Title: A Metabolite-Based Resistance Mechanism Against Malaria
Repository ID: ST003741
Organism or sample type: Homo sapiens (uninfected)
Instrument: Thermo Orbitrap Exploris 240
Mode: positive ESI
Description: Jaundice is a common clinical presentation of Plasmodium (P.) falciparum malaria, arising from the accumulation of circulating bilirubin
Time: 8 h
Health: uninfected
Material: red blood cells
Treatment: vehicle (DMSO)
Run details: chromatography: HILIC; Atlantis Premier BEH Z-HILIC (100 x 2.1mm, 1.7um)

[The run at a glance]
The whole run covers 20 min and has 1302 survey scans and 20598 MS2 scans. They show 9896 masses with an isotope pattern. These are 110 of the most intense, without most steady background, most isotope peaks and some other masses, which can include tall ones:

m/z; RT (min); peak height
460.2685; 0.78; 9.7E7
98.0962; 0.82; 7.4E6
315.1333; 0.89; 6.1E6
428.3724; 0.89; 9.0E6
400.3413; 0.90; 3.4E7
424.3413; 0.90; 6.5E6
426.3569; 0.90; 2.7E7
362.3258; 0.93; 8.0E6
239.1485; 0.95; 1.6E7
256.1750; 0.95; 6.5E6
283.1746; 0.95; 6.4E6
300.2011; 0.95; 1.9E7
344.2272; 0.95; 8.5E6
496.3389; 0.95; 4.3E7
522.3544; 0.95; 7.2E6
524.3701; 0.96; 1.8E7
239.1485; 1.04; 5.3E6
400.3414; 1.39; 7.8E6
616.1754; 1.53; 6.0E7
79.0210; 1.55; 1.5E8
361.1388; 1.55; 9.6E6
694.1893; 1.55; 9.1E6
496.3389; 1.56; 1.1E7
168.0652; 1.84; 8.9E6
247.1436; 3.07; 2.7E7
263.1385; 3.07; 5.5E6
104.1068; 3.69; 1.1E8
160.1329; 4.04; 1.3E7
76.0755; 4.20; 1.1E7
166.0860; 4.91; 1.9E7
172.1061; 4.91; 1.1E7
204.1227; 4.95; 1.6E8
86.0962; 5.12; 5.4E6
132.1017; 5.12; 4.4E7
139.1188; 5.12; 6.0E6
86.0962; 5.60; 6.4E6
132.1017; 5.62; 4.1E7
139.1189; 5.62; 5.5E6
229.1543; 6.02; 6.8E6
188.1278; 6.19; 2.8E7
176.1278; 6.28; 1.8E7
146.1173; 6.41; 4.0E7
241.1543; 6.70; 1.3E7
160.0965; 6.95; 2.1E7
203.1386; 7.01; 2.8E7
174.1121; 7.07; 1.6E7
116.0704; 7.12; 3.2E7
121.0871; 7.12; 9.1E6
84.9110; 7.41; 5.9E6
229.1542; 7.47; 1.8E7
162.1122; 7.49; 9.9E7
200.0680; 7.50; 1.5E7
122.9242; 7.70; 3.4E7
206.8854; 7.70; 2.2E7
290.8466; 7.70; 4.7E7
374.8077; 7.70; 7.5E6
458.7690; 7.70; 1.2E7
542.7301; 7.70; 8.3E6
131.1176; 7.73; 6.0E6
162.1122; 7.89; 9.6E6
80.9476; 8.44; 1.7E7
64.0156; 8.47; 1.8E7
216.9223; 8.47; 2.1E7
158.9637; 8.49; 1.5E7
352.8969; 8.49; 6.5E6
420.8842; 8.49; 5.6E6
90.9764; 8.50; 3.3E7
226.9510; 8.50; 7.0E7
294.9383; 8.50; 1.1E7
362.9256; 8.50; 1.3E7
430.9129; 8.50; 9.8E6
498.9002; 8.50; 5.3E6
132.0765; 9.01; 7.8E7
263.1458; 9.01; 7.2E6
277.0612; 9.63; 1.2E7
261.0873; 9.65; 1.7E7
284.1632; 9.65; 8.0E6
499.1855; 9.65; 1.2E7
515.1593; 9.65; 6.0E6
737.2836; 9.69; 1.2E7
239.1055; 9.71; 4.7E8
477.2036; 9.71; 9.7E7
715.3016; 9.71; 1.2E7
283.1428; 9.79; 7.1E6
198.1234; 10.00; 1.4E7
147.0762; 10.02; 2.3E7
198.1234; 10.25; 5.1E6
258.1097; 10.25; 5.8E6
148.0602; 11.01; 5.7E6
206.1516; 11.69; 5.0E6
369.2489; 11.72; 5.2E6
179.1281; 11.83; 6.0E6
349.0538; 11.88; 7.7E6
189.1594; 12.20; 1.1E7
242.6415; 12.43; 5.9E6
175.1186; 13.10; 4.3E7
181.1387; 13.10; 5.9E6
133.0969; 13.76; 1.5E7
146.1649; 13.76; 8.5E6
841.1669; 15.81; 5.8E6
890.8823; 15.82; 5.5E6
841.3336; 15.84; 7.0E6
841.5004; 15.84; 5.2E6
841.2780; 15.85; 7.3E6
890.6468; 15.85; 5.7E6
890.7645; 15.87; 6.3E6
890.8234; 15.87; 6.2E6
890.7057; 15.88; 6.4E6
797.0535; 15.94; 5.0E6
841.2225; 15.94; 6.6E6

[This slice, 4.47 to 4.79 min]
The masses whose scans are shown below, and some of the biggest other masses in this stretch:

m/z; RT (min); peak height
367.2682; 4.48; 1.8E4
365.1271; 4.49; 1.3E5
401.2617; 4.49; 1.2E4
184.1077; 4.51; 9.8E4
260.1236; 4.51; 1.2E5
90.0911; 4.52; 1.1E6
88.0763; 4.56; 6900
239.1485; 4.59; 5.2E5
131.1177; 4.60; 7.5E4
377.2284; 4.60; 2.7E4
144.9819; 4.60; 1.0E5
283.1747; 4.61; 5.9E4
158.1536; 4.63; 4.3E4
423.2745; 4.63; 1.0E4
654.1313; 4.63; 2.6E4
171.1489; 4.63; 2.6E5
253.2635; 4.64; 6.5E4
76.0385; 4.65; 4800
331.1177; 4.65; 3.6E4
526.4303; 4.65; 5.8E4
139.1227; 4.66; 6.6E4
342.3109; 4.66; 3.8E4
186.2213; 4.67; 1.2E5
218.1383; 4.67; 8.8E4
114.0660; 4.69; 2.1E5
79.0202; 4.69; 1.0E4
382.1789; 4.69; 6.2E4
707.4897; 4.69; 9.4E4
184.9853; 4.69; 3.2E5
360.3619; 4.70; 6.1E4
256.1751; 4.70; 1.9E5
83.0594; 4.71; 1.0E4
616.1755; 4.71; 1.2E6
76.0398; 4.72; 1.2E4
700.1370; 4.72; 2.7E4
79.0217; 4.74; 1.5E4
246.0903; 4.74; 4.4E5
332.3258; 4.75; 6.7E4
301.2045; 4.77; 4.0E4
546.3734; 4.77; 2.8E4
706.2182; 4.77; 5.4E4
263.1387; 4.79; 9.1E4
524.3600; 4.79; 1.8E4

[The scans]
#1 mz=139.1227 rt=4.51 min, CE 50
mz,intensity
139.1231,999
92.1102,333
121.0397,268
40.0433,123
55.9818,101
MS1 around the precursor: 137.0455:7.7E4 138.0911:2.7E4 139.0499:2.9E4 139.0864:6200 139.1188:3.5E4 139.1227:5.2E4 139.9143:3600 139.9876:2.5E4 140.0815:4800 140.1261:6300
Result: Ion formula probably C8H15N2+. The spectrum may be mixed.

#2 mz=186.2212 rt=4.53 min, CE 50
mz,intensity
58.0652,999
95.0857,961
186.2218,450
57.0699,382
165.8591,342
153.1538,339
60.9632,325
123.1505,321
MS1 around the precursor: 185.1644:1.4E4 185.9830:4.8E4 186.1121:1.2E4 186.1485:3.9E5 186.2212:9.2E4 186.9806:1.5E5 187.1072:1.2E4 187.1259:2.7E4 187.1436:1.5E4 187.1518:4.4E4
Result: Ion formula C12H28N+; adduct and structure open. The spectrum may be mixed.

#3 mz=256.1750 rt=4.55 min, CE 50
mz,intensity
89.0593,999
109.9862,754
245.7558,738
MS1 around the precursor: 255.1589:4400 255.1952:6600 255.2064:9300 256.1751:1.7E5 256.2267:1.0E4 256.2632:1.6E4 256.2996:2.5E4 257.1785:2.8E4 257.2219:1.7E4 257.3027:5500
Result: Ion formula C10H26NO6+; adduct and structure open. This ion alone may not settle the call.

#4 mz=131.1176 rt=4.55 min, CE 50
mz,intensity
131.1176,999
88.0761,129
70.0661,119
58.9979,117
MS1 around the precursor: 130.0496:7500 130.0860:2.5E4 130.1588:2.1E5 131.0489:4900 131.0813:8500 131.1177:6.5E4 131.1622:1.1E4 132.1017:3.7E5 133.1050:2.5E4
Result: Ion C6H15N2O+, likely [M+H]+ of C6H14N2O; structure open.

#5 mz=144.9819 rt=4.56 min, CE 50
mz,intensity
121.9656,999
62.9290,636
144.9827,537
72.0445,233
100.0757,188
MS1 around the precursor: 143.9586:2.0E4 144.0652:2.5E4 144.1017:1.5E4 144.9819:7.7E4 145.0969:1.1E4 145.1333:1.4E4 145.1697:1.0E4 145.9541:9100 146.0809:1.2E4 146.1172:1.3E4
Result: Likely inorganic or metal-containing ion.

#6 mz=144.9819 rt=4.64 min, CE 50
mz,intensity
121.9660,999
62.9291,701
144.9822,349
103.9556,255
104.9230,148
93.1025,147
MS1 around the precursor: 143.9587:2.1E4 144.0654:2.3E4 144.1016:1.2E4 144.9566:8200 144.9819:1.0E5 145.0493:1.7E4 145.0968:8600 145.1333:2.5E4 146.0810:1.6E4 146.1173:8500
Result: Likely inorganic or metal-containing ion.

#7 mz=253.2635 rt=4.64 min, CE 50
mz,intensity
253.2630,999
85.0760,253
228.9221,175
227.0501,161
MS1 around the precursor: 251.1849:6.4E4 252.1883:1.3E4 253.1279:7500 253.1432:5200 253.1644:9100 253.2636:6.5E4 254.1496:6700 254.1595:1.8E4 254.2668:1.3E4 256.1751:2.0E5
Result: Ion formula C16H33N2+; adduct and structure open. This scan alone may not settle the call.

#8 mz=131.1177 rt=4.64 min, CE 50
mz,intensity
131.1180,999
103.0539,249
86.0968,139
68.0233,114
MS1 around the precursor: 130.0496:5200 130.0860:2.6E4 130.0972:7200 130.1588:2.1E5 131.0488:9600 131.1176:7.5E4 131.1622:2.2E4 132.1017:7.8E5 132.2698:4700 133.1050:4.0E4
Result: Ion formula probably C6H15N2O+.

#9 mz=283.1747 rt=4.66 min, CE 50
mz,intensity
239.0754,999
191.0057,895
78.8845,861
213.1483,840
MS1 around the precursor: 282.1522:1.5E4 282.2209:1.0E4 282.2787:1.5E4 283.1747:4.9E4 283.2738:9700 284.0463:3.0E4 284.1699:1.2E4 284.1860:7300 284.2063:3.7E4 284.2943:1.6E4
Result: Ion formula probably C12H27O7+. This scan alone may not settle the call. Much of the strong signal is not assigned to this ion.

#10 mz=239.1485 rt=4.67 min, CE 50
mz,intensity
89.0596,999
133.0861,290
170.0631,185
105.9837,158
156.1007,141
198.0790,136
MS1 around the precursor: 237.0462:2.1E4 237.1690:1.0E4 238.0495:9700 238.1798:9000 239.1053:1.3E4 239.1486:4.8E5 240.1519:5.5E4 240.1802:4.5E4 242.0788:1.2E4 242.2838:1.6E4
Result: Tentatively pentaethylene glycol, OCCOCCOCCOCCOCCO (C10H22O6, [M+H]+).
Fragment ions: 89.0596 C4H9O2+; 133.0861 C6H13O3+
Structure candidates for C10H22O6 [M+H]+, most likely first: 57% pentaethylene glycol, OCCOCCOCCOCCOCCO; 43% not listed

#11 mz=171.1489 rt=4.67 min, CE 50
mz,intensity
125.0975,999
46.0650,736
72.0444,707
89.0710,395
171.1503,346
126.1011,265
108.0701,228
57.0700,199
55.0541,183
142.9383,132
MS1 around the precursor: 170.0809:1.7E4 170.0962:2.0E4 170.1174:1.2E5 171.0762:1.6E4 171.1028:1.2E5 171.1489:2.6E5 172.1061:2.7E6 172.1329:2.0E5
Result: Ion C9H19N2O+, likely [M+H]+ of C9H18N2O; structure open.
Fragment ions: 46.0650 C2H8N+; 55.0541 C4H7+; 57.0700 C4H9+; 72.0444 C3H6NO+; 89.0710 C3H9N2O+; 171.1503 C9H19N2O+ precursor
Structure candidates for C9H18N2O [M+H]+, most likely first: 34% 3-Cyclohexyl-1,1-dimethylurea, CN(C)C(=O)NC1CCCCC1; 66% not listed

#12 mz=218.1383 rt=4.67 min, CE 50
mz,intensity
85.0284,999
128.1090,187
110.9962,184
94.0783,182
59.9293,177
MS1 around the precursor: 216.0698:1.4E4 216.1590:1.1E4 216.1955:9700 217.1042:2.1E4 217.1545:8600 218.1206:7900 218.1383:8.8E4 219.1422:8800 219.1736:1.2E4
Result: Ion formula C10H20NO4+; adduct and structure open.
Fragment ions: 85.0284 C4H5O2+

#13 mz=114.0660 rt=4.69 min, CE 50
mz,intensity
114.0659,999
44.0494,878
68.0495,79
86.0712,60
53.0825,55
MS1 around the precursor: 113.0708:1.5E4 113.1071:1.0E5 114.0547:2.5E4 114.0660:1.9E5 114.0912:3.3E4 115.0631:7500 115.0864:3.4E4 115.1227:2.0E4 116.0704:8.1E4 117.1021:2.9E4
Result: Likely Creatinine, CN1CC(=O)NC1=N (C4H7N3O, [M+H]+).
Fragment ions: 44.0494 C2H6N+; 86.0712 C3H8N3+; 114.0659 C4H8N3O+ precursor
Structure candidates for C4H7N3O [M+H]+, most likely first: 85% Creatinine, CN1CC(=O)NC1=N; 15% not listed

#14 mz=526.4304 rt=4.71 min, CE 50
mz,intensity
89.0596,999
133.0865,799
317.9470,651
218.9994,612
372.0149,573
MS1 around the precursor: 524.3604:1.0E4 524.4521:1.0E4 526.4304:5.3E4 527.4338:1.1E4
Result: Ion formula probably C27H60NO8+.

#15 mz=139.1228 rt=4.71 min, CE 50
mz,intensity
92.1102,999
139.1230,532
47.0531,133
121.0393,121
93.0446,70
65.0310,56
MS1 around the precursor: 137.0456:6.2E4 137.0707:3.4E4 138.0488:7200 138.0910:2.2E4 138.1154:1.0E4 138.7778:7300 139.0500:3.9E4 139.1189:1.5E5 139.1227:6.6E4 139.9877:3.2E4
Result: Ion formula C8H15N2+; adduct and structure open. This scan alone may not settle the call. Much of the strong signal is not assigned to this ion. The spectrum may be mixed.

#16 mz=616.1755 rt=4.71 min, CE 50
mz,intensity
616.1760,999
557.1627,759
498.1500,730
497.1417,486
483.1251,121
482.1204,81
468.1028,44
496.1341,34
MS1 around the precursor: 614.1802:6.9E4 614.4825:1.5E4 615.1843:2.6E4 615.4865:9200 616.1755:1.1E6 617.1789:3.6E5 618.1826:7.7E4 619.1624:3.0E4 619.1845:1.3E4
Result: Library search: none. Candidate ion formulas, none certain: C28H30N3O13+ 0.08.

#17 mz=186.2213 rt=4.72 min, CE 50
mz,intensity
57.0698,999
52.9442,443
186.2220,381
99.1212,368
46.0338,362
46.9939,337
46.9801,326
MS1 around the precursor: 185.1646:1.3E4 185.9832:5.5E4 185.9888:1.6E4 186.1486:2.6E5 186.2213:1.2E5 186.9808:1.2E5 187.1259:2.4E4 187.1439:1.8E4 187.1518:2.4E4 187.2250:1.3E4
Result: Ion formula C12H28N+; adduct and structure open. The spectrum may be mixed.

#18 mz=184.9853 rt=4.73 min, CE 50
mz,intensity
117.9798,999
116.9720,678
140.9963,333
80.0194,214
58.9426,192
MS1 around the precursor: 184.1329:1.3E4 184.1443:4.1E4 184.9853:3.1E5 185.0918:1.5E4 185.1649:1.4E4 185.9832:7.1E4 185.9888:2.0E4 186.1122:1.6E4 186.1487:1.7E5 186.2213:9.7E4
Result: Likely inorganic or metal-containing ion.

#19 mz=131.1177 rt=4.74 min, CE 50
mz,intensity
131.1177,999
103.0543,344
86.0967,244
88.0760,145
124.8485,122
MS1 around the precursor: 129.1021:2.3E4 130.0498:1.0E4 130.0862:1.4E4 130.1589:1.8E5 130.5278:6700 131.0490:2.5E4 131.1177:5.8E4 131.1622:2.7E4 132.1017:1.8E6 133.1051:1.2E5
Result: Ion C6H15N2O+, likely [M+H]+ of C6H14N2O; structure open.

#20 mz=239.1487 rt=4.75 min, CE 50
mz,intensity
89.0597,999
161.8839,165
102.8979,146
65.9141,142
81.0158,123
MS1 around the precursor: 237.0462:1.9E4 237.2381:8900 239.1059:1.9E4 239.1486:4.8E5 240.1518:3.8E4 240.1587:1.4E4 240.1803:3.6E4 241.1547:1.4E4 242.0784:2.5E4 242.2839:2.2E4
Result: Tentatively pentaethylene glycol, OCCOCCOCCOCCOCCO (C10H22O6, [M+H]+).
Fragment ions: 89.0597 C4H9O2+
Structure candidates for C10H22O6 [M+H]+, most likely first: 52% pentaethylene glycol, OCCOCCOCCOCCOCCO; 48% not listed

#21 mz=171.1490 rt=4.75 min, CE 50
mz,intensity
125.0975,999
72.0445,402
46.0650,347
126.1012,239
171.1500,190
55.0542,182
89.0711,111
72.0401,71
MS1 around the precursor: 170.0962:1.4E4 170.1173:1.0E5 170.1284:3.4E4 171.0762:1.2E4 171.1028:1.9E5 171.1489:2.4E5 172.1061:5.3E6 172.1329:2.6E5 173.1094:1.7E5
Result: Ion C9H19N2O+, likely [M+H]+ of C9H18N2O; structure open.

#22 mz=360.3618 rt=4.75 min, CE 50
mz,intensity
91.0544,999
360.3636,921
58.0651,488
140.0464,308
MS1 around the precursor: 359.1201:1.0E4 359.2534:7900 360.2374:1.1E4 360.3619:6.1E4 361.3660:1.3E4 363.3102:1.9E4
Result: [M]+ of C25H46N; probably Cetalkonium, CCCCCCCCCCCCCCCC[N+](C)(C)Cc1ccccc1 or a near isomer. Class: Benzene and substituted derivatives.
Fragment ions: 58.0651 C3H8N+; 91.0544 C7H7+; 360.3636 C25H46N+ precursor

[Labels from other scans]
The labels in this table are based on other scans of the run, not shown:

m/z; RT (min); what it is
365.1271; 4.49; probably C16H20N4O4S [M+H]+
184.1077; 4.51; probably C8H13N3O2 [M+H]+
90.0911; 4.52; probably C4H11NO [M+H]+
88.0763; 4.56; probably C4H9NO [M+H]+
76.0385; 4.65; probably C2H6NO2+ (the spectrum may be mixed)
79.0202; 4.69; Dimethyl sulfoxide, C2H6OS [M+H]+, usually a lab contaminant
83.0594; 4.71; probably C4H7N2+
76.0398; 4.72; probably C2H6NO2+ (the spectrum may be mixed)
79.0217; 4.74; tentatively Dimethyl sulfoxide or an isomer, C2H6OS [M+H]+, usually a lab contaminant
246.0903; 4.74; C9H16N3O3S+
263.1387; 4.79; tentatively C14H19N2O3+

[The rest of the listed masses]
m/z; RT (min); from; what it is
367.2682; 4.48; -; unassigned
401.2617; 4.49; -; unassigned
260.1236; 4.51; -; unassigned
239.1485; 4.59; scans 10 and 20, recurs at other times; tentatively pentaethylene glycol, C10H22O6 [M+H]+, usually a lab contaminant (perhaps background, or a peak's tail)
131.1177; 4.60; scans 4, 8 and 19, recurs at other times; probably C6H14N2O [M+H]+ (perhaps background, or a peak's tail)
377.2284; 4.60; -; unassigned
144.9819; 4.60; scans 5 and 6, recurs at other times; probably an inorganic or metal-containing ion (perhaps background, or a peak's tail)
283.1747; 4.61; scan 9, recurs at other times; tentatively C12H27O7+ (the spectrum may be mixed) (perhaps background, or a peak's tail)
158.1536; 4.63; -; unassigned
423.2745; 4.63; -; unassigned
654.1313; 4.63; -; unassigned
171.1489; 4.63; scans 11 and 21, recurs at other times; probably C9H18N2O [M+H]+ (perhaps background, or a peak's tail)
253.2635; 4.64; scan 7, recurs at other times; probably C16H33N2+ (perhaps background, or a peak's tail)
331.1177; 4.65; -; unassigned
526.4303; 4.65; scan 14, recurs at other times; tentatively C27H60NO8+ (perhaps background, or a peak's tail)
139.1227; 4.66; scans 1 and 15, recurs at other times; tentatively C8H15N2+ (the spectrum may be mixed) (perhaps background, or a peak's tail)
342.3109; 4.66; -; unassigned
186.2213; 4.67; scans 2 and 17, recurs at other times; probably C12H28N+ (the spectrum may be mixed) (perhaps background, or a peak's tail)
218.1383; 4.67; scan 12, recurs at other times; C10H20NO4+ (perhaps background, or a peak's tail)
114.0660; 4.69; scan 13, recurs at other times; likely Creatinine, C4H7N3O [M+H]+ (perhaps background, or a peak's tail)
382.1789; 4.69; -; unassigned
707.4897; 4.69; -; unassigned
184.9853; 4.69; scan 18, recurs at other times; probably an inorganic or metal-containing ion (perhaps background, or a peak's tail)
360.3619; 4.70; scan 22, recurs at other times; likely Cetalkonium or an isomer, C25H46N [M]+, usually a lab contaminant (perhaps background, or a peak's tail)
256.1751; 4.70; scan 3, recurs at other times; probably C10H26NO6+ (perhaps background, or a peak's tail)
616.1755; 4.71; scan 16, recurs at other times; unassigned (perhaps background, or a peak's tail)
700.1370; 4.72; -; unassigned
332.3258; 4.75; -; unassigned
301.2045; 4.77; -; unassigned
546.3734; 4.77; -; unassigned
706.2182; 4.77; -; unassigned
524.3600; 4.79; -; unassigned